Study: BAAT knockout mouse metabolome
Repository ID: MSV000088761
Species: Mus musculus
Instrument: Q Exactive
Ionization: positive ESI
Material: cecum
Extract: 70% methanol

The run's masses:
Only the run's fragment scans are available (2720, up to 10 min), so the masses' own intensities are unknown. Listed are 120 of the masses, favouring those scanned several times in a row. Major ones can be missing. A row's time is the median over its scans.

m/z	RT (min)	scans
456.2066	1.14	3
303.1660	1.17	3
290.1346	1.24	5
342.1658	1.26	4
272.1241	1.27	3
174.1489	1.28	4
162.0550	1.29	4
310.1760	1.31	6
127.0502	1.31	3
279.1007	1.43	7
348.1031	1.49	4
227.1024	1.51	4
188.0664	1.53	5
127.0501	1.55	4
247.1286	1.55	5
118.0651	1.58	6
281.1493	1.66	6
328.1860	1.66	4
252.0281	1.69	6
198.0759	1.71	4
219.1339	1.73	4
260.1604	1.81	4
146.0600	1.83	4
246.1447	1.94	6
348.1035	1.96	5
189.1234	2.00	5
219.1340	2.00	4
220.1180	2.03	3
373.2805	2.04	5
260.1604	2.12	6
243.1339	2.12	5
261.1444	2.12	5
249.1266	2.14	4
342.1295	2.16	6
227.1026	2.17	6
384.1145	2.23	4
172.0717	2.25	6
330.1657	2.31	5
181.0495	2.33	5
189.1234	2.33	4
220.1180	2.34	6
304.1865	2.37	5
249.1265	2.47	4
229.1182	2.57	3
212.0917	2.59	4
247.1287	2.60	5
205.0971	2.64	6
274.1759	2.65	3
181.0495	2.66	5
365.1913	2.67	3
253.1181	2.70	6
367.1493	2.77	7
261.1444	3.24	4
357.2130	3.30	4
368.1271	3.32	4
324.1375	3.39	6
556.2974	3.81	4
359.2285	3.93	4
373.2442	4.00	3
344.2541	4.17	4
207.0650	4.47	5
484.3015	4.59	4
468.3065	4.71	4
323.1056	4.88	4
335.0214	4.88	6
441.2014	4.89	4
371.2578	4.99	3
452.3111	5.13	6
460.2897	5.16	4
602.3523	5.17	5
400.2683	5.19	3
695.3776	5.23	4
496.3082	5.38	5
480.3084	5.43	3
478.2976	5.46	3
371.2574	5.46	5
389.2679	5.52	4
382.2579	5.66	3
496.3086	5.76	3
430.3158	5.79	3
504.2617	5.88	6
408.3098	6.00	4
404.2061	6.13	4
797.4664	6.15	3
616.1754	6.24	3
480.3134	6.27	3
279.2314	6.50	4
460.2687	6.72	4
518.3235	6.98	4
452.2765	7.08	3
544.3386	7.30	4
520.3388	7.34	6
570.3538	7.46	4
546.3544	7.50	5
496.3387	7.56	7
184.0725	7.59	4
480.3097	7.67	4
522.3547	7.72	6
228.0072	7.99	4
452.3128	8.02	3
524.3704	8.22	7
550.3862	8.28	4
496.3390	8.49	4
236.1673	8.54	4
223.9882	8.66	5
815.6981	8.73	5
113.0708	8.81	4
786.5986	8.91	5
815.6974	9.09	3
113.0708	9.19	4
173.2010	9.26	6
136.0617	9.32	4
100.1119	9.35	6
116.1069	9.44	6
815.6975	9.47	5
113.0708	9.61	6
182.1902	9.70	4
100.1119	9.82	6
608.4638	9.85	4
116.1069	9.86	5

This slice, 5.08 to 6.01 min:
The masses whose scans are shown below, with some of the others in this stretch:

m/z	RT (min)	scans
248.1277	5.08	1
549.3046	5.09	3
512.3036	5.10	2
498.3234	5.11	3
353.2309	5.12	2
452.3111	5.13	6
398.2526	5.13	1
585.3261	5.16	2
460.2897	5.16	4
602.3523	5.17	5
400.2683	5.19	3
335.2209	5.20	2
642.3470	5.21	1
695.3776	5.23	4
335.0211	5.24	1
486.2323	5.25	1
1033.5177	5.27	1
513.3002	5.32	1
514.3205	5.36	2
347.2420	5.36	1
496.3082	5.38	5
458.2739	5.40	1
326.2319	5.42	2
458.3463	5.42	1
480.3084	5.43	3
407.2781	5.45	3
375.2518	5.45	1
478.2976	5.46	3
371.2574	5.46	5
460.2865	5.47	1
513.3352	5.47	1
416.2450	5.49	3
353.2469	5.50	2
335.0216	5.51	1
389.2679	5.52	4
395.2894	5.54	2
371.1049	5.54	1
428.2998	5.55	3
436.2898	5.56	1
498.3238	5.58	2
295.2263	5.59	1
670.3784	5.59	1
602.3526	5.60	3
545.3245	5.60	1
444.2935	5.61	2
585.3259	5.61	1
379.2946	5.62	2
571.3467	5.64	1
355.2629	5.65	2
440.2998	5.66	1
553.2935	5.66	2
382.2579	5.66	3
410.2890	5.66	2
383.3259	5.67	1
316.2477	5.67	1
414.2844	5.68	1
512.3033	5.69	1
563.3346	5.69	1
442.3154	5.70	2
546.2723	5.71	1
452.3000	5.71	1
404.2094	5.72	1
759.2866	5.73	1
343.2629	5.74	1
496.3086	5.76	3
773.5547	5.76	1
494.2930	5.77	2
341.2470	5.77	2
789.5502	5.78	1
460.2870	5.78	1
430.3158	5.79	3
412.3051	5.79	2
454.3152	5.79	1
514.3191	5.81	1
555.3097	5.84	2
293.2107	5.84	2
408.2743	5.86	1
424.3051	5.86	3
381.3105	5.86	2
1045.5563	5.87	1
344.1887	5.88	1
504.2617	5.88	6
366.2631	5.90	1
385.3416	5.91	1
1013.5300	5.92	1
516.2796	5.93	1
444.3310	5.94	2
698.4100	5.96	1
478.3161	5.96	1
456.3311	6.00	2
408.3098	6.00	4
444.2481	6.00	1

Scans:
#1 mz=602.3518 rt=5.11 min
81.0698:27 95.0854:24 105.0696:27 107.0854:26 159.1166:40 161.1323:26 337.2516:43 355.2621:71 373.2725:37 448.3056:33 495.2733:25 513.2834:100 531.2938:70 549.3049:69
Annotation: Ion formula C30H52NO11+; adduct and structure open. Likely class: Steroids and steroid derivatives.
Peaks:
549.3049 C30H45O9+ (2 H2O + NH3 lost)
531.2938 C30H43O8+
513.2834 C30H41O7+
448.3056 C26H42NO5+ (C4H10O6 lost)
373.2725 C24H37O3+
161.1323 C12H17+
159.1166 C12H15+
107.0854 C8H11+
105.0696 C8H9+
95.0854 C7H11+
81.0698 C6H9+

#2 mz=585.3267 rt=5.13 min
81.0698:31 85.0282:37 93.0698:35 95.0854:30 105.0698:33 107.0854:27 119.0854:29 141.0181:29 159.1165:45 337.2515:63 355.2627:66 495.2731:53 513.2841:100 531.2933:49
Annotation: [M+H]+ of C30H48O11; a weak lead is hyocholoyl-24-O-(beta-glucuronate), CC(CCC(=O)OC1OC(C(=O)O)C(O)C(O)C1O)C1CCC2C3C(O)C(O)C4CC(O)CCC4(C)C3CCC12C or something close to it.
Peaks:
531.2933 C30H43O8+ (3 H2O lost)
513.2841 C30H41O7+
495.2731 C30H39O6+
355.2627 C24H35O2+
159.1165 C12H15+
141.0181 C6H5O4+
119.0854 C9H11+
107.0854 C8H11+
105.0698 C8H9+
95.0854 C7H11+
93.0698 C7H9+
85.0282 C4H5O2+
81.0698 C6H9+
Candidates for C30H48O11 [M+H]+, with the chance of each:
hyocholoyl-24-O-(beta-glucuronate), CC(CCC(=O)OC1OC(C(=O)O)C(O)C(O)C1O)C1CCC2C3C(O)C(O)C4CC(O)CCC4(C)C3CCC12C: 0.39
none of these: 0.61

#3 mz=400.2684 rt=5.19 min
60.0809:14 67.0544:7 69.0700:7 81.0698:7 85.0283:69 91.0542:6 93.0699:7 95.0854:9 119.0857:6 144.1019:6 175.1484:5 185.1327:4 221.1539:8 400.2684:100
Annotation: Fragments are those of a acylcarnitine. Mass fits CAR 14:2;O2, C21H37NO6, as [M+H]+.
Peaks:
400.2684 C21H38NO6+ (precursor)
221.1539 C14H21O2+ (C7H17NO4 lost)
185.1327 C14H17+
175.1484 C13H19+
144.1019 C7H14NO2+
119.0857 C9H11+
95.0854 C7H11+
93.0699 C7H9+
91.0542 C7H7+
85.0283 C4H5O2+
81.0698 C6H9+
69.0700 C5H9+
67.0544 C5H7+
60.0809 C3H10N+

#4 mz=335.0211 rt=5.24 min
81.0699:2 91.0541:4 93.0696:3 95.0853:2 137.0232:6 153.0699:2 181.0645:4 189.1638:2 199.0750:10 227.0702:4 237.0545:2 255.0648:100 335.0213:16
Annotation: C15H11O7S+; most likely C15H10O7S as [M+H]+. No structure assigned. Likely class: Isoflavonoids.
Peaks:
335.0213 C15H11O7S+ (precursor)
255.0648 C15H11O4+ (SO3 lost)
199.0750 C13H11O2+ (C2O5S lost)
137.0232 C7H5O3+ (C8H6O4S lost)
Candidates for C15H10O7S [M+H]+, with the chance of each:
[3-(4-hydroxyphenyl)-4-oxochromen-7-yl] hydrogen sulfate, O=c1c(-c2ccc(O)cc2)coc2cc(OS(=O)(=O)O)ccc12: 0.19
Daidzein 4'-sulfate, O=c1c(-c2ccc(OS(=O)(=O)O)cc2)coc2cc(O)ccc12: 0.12
none of these: 0.69

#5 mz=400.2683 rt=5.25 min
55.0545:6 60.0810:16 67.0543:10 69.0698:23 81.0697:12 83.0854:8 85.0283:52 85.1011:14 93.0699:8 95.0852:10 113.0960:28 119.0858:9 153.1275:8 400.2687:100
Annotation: Level 3: CAR 14:2;O2 | C21H37NO6 | [M+H]+.
Peaks:
400.2687 C21H38NO6+ (precursor)
153.1275 C10H17O+
119.0858 C9H11+
113.0960 C7H13O+
95.0852 C7H11+
93.0699 C7H9+
85.1011 C6H13+
85.0283 C4H5O2+
83.0854 C6H11+
81.0697 C6H9+
69.0698 C5H9+
67.0543 C5H7+
60.0810 C3H10N+
55.0545 C4H7+

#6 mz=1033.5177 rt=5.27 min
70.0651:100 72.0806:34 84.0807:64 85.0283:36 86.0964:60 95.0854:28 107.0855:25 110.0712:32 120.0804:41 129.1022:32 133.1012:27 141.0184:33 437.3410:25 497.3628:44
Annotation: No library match. No confident formula. Fragments with one fitting formula: 141.0184 C6H5O4+, 133.1012 C10H13+, 129.1022 C6H13N2O+, 120.0804 C8H10N+, 110.0712 C5H8N3+, 107.0855 C8H11+, 95.0854 C7H11+, 86.0964 C5H12N+, 85.0283 C4H5O2+, 84.0807 C5H10N+, 72.0806 C4H10N+, 70.0651 C4H8N+. Possible markers: 120.0804 (phenylalanine immonium), 110.0712 (histidine immonium), 86.0964 (leucine or isoleucine immonium).

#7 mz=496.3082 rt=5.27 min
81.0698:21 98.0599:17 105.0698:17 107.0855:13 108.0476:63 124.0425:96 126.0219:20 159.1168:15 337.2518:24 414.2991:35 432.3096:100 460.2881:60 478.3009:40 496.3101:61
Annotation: Best ion formula, uncertain: C27H46NO5S+. Likely class: Steroids and steroid derivatives.
Peaks:
496.3101 C27H46NO5S+ (precursor)
460.2881 C27H42NO3S+ (2 H2O lost)
432.3096 C26H42NO4+ (CH4OS lost)
414.2991 C26H40NO3+
337.2518 C24H33O+
159.1168 C12H15+
126.0219 C2H8NO3S+
124.0425 C3H10NO2S+
108.0476 C3H10NOS+
107.0855 C8H11+
105.0698 C8H9+
98.0599 C5H8NO+
81.0698 C6H9+

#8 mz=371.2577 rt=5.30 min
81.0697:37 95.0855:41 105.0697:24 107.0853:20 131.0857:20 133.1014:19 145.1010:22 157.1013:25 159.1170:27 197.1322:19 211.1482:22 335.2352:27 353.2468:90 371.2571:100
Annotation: Level 3: related to the [M+H-H2O]+ ion of Gitoxigenin, CC12CCC(O)CC1CCC1C2CCC2(C)C(C3=CC(=O)OC3)C(O)CC12O, with +CH2 -O (-1.9793 Da). That gives C24H35O3+. The formula is firmer than the structure.
Peaks:
371.2571 C24H35O3+ (precursor)
353.2468 C24H33O2+ (H2O lost)
211.1482 C16H19+ (C8H16O3 lost)
197.1322 C15H17+ (C9H18O3 lost)
159.1170 C12H15+
157.1013 C12H13+
145.1010 C11H13+
133.1014 C10H13+
131.0857 C10H11+
107.0853 C8H11+
105.0697 C8H9+
95.0855 C7H11+
81.0697 C6H9+

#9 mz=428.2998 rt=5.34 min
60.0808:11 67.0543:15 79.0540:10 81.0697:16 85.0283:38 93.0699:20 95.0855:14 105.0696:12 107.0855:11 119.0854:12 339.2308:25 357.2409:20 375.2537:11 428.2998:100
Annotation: Lipid: CAR 16:2;O2 (C23H41NO6, [M+H]+).
Peaks:
428.2998 C23H42NO6+ (precursor)
375.2537 C23H35O4+ (2 H2O + NH3 lost)
357.2409 C23H33O3+
339.2308 C23H31O2+
119.0854 C9H11+
107.0855 C8H11+
105.0696 C8H9+
95.0855 C7H11+
93.0699 C7H9+
85.0283 C4H5O2+
81.0697 C6H9+
79.0540 C6H7+
67.0543 C5H7+
60.0808 C3H10N+

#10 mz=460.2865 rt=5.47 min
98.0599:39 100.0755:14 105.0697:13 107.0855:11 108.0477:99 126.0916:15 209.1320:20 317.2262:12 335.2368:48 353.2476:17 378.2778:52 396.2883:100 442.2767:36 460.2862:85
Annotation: Best ion formula, uncertain: C27H42NO3S+. May be an in-source fragment.
Peaks:
460.2862 C27H42NO3S+ (precursor)
442.2767 C27H40NO2S+ (H2O lost)
396.2883 C26H38NO2+ (CH4OS lost)
378.2778 C26H36NO+
353.2476 C24H33O2+ (C3H9NOS lost)
335.2368 C24H31O+
317.2262 C24H29+
209.1320 C16H17+
126.0916 C7H12NO+
108.0477 C3H10NOS+
107.0855 C8H11+
105.0697 C8H9+
100.0755 C5H10NO+
98.0599 C5H8NO+

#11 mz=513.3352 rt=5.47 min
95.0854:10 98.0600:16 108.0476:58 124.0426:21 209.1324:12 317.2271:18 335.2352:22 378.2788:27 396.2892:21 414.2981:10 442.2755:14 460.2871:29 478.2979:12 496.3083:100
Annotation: Likely CC(CCC(=O)NCCS(C)=O)C1CCC2C3C(=O)CC4CC(O)CCC4(C)C3CC(O)C12C (C27H45NO5S, [M+NH4]+). Likely class: Steroids and steroid derivatives.
Peaks:
496.3083 C27H46NO5S+ (NH3 lost)
478.2979 C27H44NO4S+ (H2O + NH3 lost)
460.2871 C27H42NO3S+ (2 H2O + NH3 lost)
442.2755 C27H40NO2S+
414.2981 C26H40NO3+
396.2892 C26H38NO2+
378.2788 C26H36NO+
317.2271 C24H29+
124.0426 C3H10NO2S+
108.0476 C3H10NOS+
98.0600 C5H8NO+
95.0854 C7H11+
Candidates for C27H45NO5S [M+NH4]+, with the chance of each:
CC(CCC(=O)NCCS(C)=O)C1CCC2C3C(=O)CC4CC(O)CCC4(C)C3CC(O)C12C: 0.71
none of these: 0.29

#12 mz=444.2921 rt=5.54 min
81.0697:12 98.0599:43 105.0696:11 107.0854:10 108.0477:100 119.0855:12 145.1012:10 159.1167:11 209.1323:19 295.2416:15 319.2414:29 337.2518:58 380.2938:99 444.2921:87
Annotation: Precursor ion composition C27H42NO2S+; no structure assigned.
Peaks:
444.2921 C27H42NO2S+ (precursor)
380.2938 C26H38NO+ (CH4OS lost)
337.2518 C24H33O+ (C3H9NOS lost)
319.2414 C24H31+
295.2416 C22H31+ (C5H11NO2S lost)
209.1323 C16H17+
159.1167 C12H15+
145.1012 C11H13+
119.0855 C9H11+
108.0477 C3H10NOS+
107.0854 C8H11+
105.0696 C8H9+
98.0599 C5H8NO+
81.0697 C6H9+

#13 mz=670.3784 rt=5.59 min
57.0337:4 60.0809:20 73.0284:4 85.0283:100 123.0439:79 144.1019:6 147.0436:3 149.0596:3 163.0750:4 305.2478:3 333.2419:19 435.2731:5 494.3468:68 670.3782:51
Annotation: C34H56NO12+; most likely C34H55NO12 as [M+H]+. No structure assigned. Likely class: Fatty Acyls.
Peaks:
670.3782 C34H56NO12+ (precursor)
494.3468 C28H48NO6+ (C6H8O6 lost)
435.2731 C25H39O6+
333.2419 C21H33O3+
144.1019 C7H14NO2+
123.0439 C7H7O2+
85.0283 C4H5O2+
60.0809 C3H10N+
57.0337 C3H5O+
Candidates for C34H55NO12 [M+H]+, with the chance of each:
C[N+](C)(C)CC(CC(=O)[O-])OC(=O)CCCCCCCCCCCCCCc1cc(O)cc(OC2OC(C(=O)O)C(O)C(O)C2O)c1 (in silico): 0.22
none of these: 0.78

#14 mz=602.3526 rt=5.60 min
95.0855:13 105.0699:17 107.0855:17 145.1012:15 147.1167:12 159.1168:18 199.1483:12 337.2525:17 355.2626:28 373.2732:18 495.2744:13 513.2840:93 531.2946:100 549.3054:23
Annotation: [M+NH4]+ of C30H48O11; a weak lead is choloyl-24-O-(beta-glucuronate), CC(CCC(=O)OC1OC(C(=O)O)C(O)C(O)C1O)C1CCC2C3C(O)CC4CC(O)CCC4(C)C3CC(O)C12C or something close to it. Likely class: Steroids and steroid derivatives.
Peaks:
549.3054 C30H45O9+ (2 H2O + NH3 lost)
531.2946 C30H43O8+
513.2840 C30H41O7+
373.2732 C24H37O3+
199.1483 C15H19+
159.1168 C12H15+
147.1167 C11H15+
145.1012 C11H13+
107.0855 C8H11+
105.0699 C8H9+
95.0855 C7H11+
Candidates for C30H48O11 [M+NH4]+, with the chance of each:
choloyl-24-O-(beta-glucuronate), CC(CCC(=O)OC1OC(C(=O)O)C(O)C(O)C1O)C1CCC2C3C(O)CC4CC(O)CCC4(C)C3CC(O)C12C: 0.16
Cholic acid glucuronide, CC(CCC(=O)O)C1CCC2C3C(O)CC4CC(OC5OC(C(=O)O)C(O)C(O)C5O)CCC4(C)C3CC(O)C12C: 0.05
none of these: 0.79

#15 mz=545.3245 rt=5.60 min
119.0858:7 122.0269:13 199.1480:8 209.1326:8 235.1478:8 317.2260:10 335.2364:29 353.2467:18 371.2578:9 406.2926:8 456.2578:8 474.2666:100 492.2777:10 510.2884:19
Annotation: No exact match. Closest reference: Cys-CA, CC(CCC(=O)NC(CS)C(=O)O)C1CCC2C3C(O)CC4CC(O)CCC4(C)C3CC(O)C12C ([M+NH4]+ 529.3306), shifted by +15.9949 (+O). Likely C27H45NO7S, observed as [M+NH4]+. The link is tentative.
Peaks:
510.2884 C27H44NO6S+ (H2O + NH3 lost)
492.2777 C27H42NO5S+ (2 H2O + NH3 lost)
474.2666 C27H40NO4S+
199.1480 C15H19+
122.0269 C3H8NO2S+
119.0858 C9H11+

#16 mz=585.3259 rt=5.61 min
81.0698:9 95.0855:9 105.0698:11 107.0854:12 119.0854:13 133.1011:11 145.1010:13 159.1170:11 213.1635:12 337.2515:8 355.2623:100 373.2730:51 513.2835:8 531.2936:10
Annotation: Elutes with scan 14, and together they fit one molecule, C30H48O11, as [M+NH4]+ there and [M+H]+ here. So this ion is probably C30H49O11+.
Peaks:
531.2936 C30H43O8+ (3 H2O lost)
513.2835 C30H41O7+
373.2730 C24H37O3+
355.2623 C24H35O2+
213.1635 C16H21+
159.1170 C12H15+
145.1010 C11H13+
133.1011 C10H13+
119.0854 C9H11+
107.0854 C8H11+
105.0698 C8H9+
95.0855 C7H11+
81.0698 C6H9+
Candidates for C30H48O11 [M+H]+, with the chance of each:
hyocholate 6-O-(beta-glucuronate), CC(CCC(=O)O)C1CCC2C3C(O)C(OC4OC(C(=O)O)C(O)C(O)C4O)C4CC(O)CCC4(C)C3CCC12C: 0.08
CC(CCC(=O)O)C1CCC2C3C(OC4OC(C(=O)O)C(O)C(O)C4O)C(O)C4CC(O)CCC4(C)C3CCC12C: 0.06
none of these: 0.86

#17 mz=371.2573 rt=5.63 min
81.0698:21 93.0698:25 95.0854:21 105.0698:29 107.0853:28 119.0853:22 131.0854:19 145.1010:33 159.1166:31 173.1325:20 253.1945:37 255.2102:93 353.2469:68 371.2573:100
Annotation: Level 3: related to the [M+H]+ ion of Bufalin, CC12CCC(O)CC1CCC1C2CCC2(C)C(c3ccc(=O)oc3)CCC12O, with -O (-15.9949 Da). Likely C24H34O3, observed as [M+H]+. The scaffold is a hypothesis.
Peaks:
371.2573 C24H35O3+ (precursor)
353.2469 C24H33O2+ (H2O lost)
255.2102 C19H27+ (C5H8O3 lost)
173.1325 C13H17+ (C11H18O3 lost)
159.1166 C12H15+
145.1010 C11H13+
131.0854 C10H11+
119.0853 C9H11+
107.0853 C8H11+
105.0698 C8H9+
95.0854 C7H11+
93.0698 C7H9+
81.0698 C6H9+

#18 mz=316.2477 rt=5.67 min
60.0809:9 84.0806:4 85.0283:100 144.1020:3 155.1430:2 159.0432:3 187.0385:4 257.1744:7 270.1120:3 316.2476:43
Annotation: CAR 10:0, C17H33NO4, [M+H]+ (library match). The spectrum gives chain length, not branching or attachment site.
Peaks:
316.2476 C17H34NO4+ (precursor)
257.1744 C14H25O4+ (C3H9N lost)
155.1430 C10H19O+ (C7H15NO3 lost)
144.1020 C7H14NO2+ (C10H20O2 lost)
85.0283 C4H5O2+
60.0809 C3H10N+

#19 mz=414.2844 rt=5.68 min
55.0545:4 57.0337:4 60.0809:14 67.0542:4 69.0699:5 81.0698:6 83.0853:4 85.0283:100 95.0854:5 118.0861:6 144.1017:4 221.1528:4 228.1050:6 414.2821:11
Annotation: Fragments are those of a acylcarnitine. Mass fits CAR 15:2;O2, C22H39NO6, as [M+H]+. The places of the oxygens and of any double bond are not determined.
Peaks:
414.2821 C22H40NO6+ (precursor)
144.1017 C7H14NO2+
118.0861 C5H12NO2+
95.0854 C7H11+
85.0283 C4H5O2+
81.0698 C6H9+
69.0699 C5H9+
67.0542 C5H7+
60.0809 C3H10N+
55.0545 C4H7+

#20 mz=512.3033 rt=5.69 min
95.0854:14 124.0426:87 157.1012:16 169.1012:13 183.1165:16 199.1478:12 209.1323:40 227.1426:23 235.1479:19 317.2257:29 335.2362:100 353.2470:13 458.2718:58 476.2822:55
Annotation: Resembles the [M+H]+ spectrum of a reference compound (CC(CCC(=O)NCCS(=O)(=O)O)C1CCC2C3C(O)CC4CC(=O)CCC4(C)C3CC(O)C12C, m/z 514.2833); the precursor differs by +CH2 -O. That gives C27H45NO6S ([M+H]+). The scaffold is a hypothesis.
Peaks:
476.2822 C27H42NO4S+ (2 H2O lost)
458.2718 C27H40NO3S+ (3 H2O lost)
353.2470 C24H33O2+
335.2362 C24H31O+
317.2257 C24H29+
235.1479 C18H19+
227.1426 C16H19O+
209.1323 C16H17+
199.1478 C15H19+
183.1165 C14H15+
169.1012 C13H13+
157.1012 C12H13+
124.0426 C3H10NO2S+

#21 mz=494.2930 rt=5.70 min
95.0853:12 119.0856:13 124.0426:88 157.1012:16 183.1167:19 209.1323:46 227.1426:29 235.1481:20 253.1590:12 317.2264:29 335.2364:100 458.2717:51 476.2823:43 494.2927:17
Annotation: Elutes with scan 20, and the two masses fit one molecule, C27H45NO6S, as [M+H]+ there and [M+H-H2O]+ here. The ion is then C27H44NO5S+.
Peaks:
494.2927 C27H44NO5S+ (precursor)
476.2823 C27H42NO4S+ (H2O lost)
458.2717 C27H40NO3S+ (2 H2O lost)
335.2364 C24H31O+
317.2264 C24H29+
253.1590 C18H21O+
235.1481 C18H19+
227.1426 C16H19O+
209.1323 C16H17+
183.1167 C14H15+
157.1012 C12H13+
124.0426 C3H10NO2S+
119.0856 C9H11+
95.0853 C7H11+

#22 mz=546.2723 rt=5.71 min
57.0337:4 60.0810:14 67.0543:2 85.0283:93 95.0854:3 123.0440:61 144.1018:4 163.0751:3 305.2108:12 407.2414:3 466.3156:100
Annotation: C26H44NO9S+; most likely C26H43NO9S as [M+H]+. No structure assigned.
Peaks:
466.3156 C26H44NO6+ (SO3 lost)
305.2108 C19H29O3+
123.0440 C7H7O2+
85.0283 C4H5O2+
60.0810 C3H10N+
Candidates for C26H43NO9S [M+H]+, with the chance of each:
C[N+](C)(C)CC(CC(=O)[O-])OC(=O)CCCCCCCCCCCCc1cc(O)cc(OS(=O)(=O)O)c1 (in silico): 0.22
none of these: 0.78

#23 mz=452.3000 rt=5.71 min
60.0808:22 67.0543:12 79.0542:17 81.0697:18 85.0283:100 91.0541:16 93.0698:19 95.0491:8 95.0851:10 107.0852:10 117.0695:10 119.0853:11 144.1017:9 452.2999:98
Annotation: [M+H]+ of CAR 18:4;O2, C25H41NO6 (rule-based lipid annotation).
Peaks:
452.2999 C25H42NO6+ (precursor)
144.1017 C7H14NO2+
119.0853 C9H11+
117.0695 C9H9+
107.0852 C8H11+
95.0851 C7H11+
95.0491 C6H7O+
93.0698 C7H9+
91.0541 C7H7+
85.0283 C4H5O2+
81.0697 C6H9+
79.0542 C6H7+
67.0543 C5H7+
60.0808 C3H10N+

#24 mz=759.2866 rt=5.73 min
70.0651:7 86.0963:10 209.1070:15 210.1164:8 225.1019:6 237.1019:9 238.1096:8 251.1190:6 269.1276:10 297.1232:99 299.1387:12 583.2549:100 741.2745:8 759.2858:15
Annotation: Formula only (level 4): C29H40F2N10O12, [M+H]+.
Peaks:
759.2858 C29H41F2N10O12+ (precursor)
741.2745 C29H39F2N10O11+ (H2O lost)
238.1096 C10H13FN5O+
210.1164 C6H14F2N5O+
86.0963 C5H12N+
70.0651 C4H8N+

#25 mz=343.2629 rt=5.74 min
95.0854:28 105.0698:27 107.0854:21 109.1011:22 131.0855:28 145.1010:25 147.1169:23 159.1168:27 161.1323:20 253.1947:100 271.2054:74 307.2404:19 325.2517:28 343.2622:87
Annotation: C23H35O2+; most likely C23H38O4 as [M+H-2H2O]+. No structure assigned. Likely class: Steroids and steroid derivatives.
Peaks:
343.2622 C23H35O2+ (precursor)
325.2517 C23H33O+ (H2O lost)
307.2404 C23H31+ (2 H2O lost)
271.2054 C19H27O+ (C4H8O lost)
253.1947 C19H25+ (C4H10O2 lost)
161.1323 C12H17+ (C11H18O2 lost)
159.1168 C12H15+ (C11H20O2 lost)
147.1169 C11H15+ (C12H20O2 lost)
145.1010 C11H13+ (C12H22O2 lost)
131.0855 C10H11+
109.1011 C8H13+
107.0854 C8H11+
105.0698 C8H9+
95.0854 C7H11+
Candidates for C23H38O4 [M+H-2H2O]+, with the chance of each:
CC(=O)C(C)C1CCC2C3C(O)CC4CC(O)CCC4(C)C3CC(O)C12C (in silico): 0.15
CC(C1CO1)C1CCC2C3C(O)CC4CC(O)CCC4(C)C3CC(O)C12C (in silico): 0.06
none of these: 0.79

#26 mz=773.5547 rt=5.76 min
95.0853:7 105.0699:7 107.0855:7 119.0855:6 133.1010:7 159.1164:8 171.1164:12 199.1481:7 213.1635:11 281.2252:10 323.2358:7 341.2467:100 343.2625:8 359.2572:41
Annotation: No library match. No confident formula. Fragments with one fitting formula: 171.1164 C13H15+, 159.1164 C12H15+, 133.1010 C10H13+, 119.0855 C9H11+, 107.0855 C8H11+, 105.0699 C8H9+, 95.0853 C7H11+.

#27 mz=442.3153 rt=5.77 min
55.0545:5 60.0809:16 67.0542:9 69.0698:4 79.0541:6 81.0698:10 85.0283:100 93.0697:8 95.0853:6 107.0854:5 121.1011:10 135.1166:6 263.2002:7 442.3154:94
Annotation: Lipid: CAR 17:2;O2 (C24H43NO6, [M+H]+). Only the carbons, unsaturation and extra oxygens of the chain are known.
Peaks:
442.3154 C24H44NO6+ (precursor)
263.2002 C17H27O2+ (C7H17NO4 lost)
135.1166 C10H15+
121.1011 C9H13+
107.0854 C8H11+
95.0853 C7H11+
93.0697 C7H9+
85.0283 C4H5O2+
81.0698 C6H9+
79.0541 C6H7+
69.0698 C5H9+
67.0542 C5H7+
60.0809 C3H10N+
55.0545 C4H7+

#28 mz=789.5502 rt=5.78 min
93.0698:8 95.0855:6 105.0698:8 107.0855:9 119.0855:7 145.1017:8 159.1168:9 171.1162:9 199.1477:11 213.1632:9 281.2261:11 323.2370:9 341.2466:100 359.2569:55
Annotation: Ion formula C46H77O10+; adduct and structure open. Likely class: Steroids and steroid derivatives.
Peaks:
359.2569 C23H35O3+
341.2466 C23H33O2+
323.2370 C23H31O+
281.2261 C21H29+
213.1632 C16H21+
199.1477 C15H19+
171.1162 C13H15+
159.1168 C12H15+
145.1017 C11H13+
119.0855 C9H11+
107.0855 C8H11+
105.0698 C8H9+
95.0855 C7H11+
93.0698 C7H9+

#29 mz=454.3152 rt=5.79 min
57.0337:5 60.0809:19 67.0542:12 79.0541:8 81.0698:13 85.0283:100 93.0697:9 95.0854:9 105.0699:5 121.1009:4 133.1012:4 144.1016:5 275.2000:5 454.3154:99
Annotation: [M+H]+ of CAR 18:3;O2, C25H43NO6 (rule-based lipid annotation).
Peaks:
454.3154 C25H44NO6+ (precursor)
275.2000 C18H27O2+ (C7H17NO4 lost)
144.1016 C7H14NO2+
133.1012 C10H13+
121.1009 C9H13+
105.0699 C8H9+
95.0854 C7H11+
93.0697 C7H9+
85.0283 C4H5O2+
81.0698 C6H9+
79.0541 C6H7+
67.0542 C5H7+
60.0809 C3H10N+
57.0337 C3H5O+

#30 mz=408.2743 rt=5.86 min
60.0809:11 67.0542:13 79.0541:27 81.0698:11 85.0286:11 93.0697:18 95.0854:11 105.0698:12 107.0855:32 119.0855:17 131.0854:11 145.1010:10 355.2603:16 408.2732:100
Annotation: Ion formula C23H38NO5+; adduct and structure open.
Peaks:
408.2732 C23H38NO5+ (precursor)
145.1010 C11H13+
131.0854 C10H11+
119.0855 C9H11+
107.0855 C8H11+
105.0698 C8H9+
95.0854 C7H11+
93.0697 C7H9+
85.0286 C4H5O2+
81.0698 C6H9+
79.0541 C6H7+
67.0542 C5H7+
60.0809 C3H10N+

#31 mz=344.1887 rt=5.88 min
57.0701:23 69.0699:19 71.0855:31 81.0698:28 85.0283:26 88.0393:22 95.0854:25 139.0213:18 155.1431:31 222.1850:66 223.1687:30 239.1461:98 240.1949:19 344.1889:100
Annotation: C17H30NO4S+; most likely C17H29NO4S as [M+H]+. No structure assigned. Likely class: Carboxylic acids and derivatives.
Peaks:
344.1889 C17H30NO4S+ (precursor)
240.1949 C14H26NO2+ (C3H4O2S lost)
239.1461 C14H23OS+ (C3H7NO3 lost)
223.1687 C14H23O2+ (C3H7NO2S lost)
222.1850 C14H24NO+ (C3H6O3S lost)
155.1431 C10H19O+ (C7H11NO3S lost)
139.0213 C7H7OS+
95.0854 C7H11+
88.0393 C3H6NO2+
85.0283 C4H5O2+
81.0698 C6H9+
71.0855 C5H11+
69.0699 C5H9+
57.0701 C4H9+

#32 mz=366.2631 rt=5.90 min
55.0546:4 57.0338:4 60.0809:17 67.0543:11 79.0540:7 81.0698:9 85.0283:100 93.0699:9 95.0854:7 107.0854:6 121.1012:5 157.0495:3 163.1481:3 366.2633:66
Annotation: Ion formula C21H36NO4+; adduct and structure open. Likely class: Fatty Acyls.
Peaks:
366.2633 C21H36NO4+ (precursor)
121.1012 C9H13+
107.0854 C8H11+
95.0854 C7H11+
93.0699 C7H9+
85.0283 C4H5O2+
81.0698 C6H9+
79.0540 C6H7+
67.0543 C5H7+
60.0809 C3H10N+

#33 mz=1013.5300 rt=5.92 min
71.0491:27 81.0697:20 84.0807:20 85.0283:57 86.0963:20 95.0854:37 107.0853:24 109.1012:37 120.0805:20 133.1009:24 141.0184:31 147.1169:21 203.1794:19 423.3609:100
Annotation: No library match. No confident formula. Fragments with one fitting formula: 147.1169 C11H15+, 141.0184 C6H5O4+, 133.1009 C10H13+, 120.0805 C8H10N+, 109.1012 C8H13+, 107.0853 C8H11+, 95.0854 C7H11+, 86.0963 C5H12N+, 85.0283 C4H5O2+, 84.0807 C5H10N+, 81.0697 C6H9+, 71.0491 C4H7O+. Possible markers: 120.0805 (phenylalanine immonium), 86.0963 (leucine or isoleucine immonium), 84.0807 (lysine or pipecolate immonium).

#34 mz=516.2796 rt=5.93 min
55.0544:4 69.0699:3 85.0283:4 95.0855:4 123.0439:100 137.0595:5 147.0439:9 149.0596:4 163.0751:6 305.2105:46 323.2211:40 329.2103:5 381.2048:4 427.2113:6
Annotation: C25H42NO10+; most likely C25H38O10 as [M+NH4]+. No structure assigned.
Peaks:
427.2113 C25H31O6+
323.2211 C19H31O4+ (C6H11NO6 lost)
305.2105 C19H29O3+
163.0751 C10H11O2+
147.0439 C9H7O2+
137.0595 C8H9O2+
123.0439 C7H7O2+

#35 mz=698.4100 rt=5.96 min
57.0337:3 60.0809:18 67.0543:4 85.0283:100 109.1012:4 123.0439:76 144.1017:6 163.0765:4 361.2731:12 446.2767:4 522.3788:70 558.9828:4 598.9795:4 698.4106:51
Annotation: C36H60NO12+; most likely C36H59NO12 as [M+H]+. No structure assigned.
Peaks:
698.4106 C36H60NO12+ (precursor)
522.3788 C30H52NO6+ (C6H8O6 lost)
361.2731 C23H37O3+
144.1017 C7H14NO2+
123.0439 C7H7O2+
85.0283 C4H5O2+
67.0543 C5H7+
60.0809 C3H10N+

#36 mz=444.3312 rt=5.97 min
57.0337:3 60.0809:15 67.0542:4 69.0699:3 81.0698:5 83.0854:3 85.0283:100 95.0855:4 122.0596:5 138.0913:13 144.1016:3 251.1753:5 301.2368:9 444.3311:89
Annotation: Level 3: CAR 17:1;O2 | C24H45NO6 | [M+H]+. Only the carbons, unsaturation and extra oxygens of the chain are known.
Peaks:
444.3311 C24H46NO6+ (precursor)
301.2368 C17H33O4+ (C7H13NO2 lost)
138.0913 C8H12NO+
122.0596 C7H8NO+
95.0855 C7H11+
85.0283 C4H5O2+
81.0698 C6H9+
67.0542 C5H7+
60.0809 C3H10N+

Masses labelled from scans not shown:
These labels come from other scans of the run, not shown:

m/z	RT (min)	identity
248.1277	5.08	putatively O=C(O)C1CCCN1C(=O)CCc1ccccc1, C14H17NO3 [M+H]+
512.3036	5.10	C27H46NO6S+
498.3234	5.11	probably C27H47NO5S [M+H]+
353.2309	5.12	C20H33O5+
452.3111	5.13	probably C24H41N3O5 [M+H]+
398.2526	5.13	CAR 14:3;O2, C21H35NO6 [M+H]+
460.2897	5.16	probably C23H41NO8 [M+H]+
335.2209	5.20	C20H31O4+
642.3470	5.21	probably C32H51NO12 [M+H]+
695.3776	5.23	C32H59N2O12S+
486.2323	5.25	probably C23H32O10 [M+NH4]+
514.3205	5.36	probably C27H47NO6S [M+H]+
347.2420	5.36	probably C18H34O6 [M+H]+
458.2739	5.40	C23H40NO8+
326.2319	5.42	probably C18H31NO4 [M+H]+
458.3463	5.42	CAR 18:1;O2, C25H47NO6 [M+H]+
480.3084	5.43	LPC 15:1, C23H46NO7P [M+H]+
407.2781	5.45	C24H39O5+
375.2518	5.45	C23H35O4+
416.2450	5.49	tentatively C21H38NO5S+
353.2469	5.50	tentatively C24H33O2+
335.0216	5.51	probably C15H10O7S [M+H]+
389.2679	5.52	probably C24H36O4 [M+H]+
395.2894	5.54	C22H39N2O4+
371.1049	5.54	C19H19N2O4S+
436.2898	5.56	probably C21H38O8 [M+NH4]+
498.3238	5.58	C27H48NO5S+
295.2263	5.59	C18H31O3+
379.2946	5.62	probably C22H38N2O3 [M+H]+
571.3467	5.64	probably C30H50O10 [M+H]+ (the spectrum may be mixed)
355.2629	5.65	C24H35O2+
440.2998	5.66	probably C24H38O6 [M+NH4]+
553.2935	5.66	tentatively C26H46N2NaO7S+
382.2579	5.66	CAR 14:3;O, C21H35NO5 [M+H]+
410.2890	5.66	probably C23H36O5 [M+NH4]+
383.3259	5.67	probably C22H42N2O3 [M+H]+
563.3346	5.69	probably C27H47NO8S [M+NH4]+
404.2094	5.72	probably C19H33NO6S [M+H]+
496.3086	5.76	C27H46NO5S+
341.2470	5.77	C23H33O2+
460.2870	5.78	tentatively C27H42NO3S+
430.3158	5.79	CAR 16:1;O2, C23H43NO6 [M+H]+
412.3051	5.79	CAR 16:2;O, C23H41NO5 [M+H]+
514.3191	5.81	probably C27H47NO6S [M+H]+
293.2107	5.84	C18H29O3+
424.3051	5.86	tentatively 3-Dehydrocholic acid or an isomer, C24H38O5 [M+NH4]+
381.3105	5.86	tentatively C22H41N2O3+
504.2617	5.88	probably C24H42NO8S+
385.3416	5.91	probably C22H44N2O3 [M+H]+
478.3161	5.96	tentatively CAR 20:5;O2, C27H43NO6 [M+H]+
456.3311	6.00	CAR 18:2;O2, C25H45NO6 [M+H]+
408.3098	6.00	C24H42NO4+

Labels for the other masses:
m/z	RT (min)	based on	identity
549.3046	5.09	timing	probably [M+H-2H2O]+ of the molecule that gives 585.3261 (tentatively hyocholoyl-24-O-(beta-glucuronate) or an isomer)
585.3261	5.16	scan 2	tentatively hyocholoyl-24-O-(beta-glucuronate) or an isomer, C30H48O11 [M+H]+
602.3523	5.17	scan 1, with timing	probably [M+NH4]+ of the molecule that gives 585.3261 (tentatively hyocholoyl-24-O-(beta-glucuronate) or an isomer)
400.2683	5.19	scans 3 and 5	CAR 14:2;O2, C21H37NO6 [M+H]+
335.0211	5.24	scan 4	probably C15H10O7S [M+H]+
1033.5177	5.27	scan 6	unknown
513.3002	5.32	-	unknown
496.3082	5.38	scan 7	tentatively C27H46NO5S+
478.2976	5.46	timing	probably [M+H-H2O]+ of the molecule that gives 513.3352 (C27H45NO5S)
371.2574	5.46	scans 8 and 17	probably C24H34O3 [M+H]+
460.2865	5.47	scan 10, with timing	probably [M+H-2H2O]+ of the molecule that gives 513.3352 (C27H45NO5S)
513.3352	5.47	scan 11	likely CC(CCC(=O)NCCS(C)=O)C1CCC2C3C(=O)CC4CC(O)CCC4(C)C3CC(O)C12C, C27H45NO5S [M+NH4]+
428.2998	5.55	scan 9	CAR 16:2;O2, C23H41NO6 [M+H]+
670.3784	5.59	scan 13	probably C34H55NO12 [M+H]+
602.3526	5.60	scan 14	tentatively choloyl-24-O-(beta-glucuronate) or an isomer, C30H48O11 [M+NH4]+
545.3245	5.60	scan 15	probably C27H45NO7S [M+NH4]+
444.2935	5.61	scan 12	C27H42NO2S+
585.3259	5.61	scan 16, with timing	probably [M+H]+ of the molecule that gives 602.3526 (tentatively choloyl-24-O-(beta-glucuronate) or an isomer)
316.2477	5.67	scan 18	putatively CAR 10:0, C17H33NO4 [M+H]+
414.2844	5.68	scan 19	CAR 15:2;O2, C22H39NO6 [M+H]+
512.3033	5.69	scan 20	probably C27H45NO6S [M+H]+
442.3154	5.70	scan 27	CAR 17:2;O2, C24H43NO6 [M+H]+
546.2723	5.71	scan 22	probably C26H43NO9S [M+H]+
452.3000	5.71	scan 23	CAR 18:4;O2, C25H41NO6 [M+H]+
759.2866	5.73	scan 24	probably C29H40F2N10O12 [M+H]+
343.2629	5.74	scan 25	probably C23H38O4 [M+H-2H2O]+
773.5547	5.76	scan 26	unknown
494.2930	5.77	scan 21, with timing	probably [M+H-H2O]+ of the molecule that gives 512.3033 (C27H45NO6S)
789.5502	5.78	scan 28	C46H77O10+
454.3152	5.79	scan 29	CAR 18:3;O2, C25H43NO6 [M+H]+
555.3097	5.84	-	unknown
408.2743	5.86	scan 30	C23H38NO5+
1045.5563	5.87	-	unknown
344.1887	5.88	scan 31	probably C17H29NO4S [M+H]+
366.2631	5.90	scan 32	C21H36NO4+
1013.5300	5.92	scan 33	unknown
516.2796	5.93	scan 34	probably C25H38O10 [M+NH4]+
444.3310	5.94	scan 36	CAR 17:1;O2, C24H45NO6 [M+H]+
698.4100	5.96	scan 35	probably C36H59NO12 [M+H]+
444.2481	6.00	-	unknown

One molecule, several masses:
- At 5.16 min, 3 masses probably come from one molecule, tentatively hyocholoyl-24-O-(beta-glucuronate) or an isomer (C30H48O11): 585.3261 [M+H]+, 602.3523 [M+NH4]+ and 549.3046 [M+H-2H2O]+.
- At 5.47 min, 3 masses probably come from one molecule, likely CC(CCC(=O)NCCS(C)=O)C1CCC2C3C(=O)CC4CC(O)CCC4(C)C3CC(O)C12C (C27H45NO5S): 513.3352 [M+NH4]+, 478.2976 [M+H-H2O]+ and 460.2865 [M+H-2H2O]+.
- At 5.60 min, 2 masses probably come from one molecule, tentatively choloyl-24-O-(beta-glucuronate) or an isomer (C30H48O11): 602.3526 [M+NH4]+ and 585.3259 [M+H]+.
- At 5.69 min, 2 masses probably come from one molecule, C27H45NO6S: 512.3033 [M+H]+ and 494.2930 [M+H-H2O]+.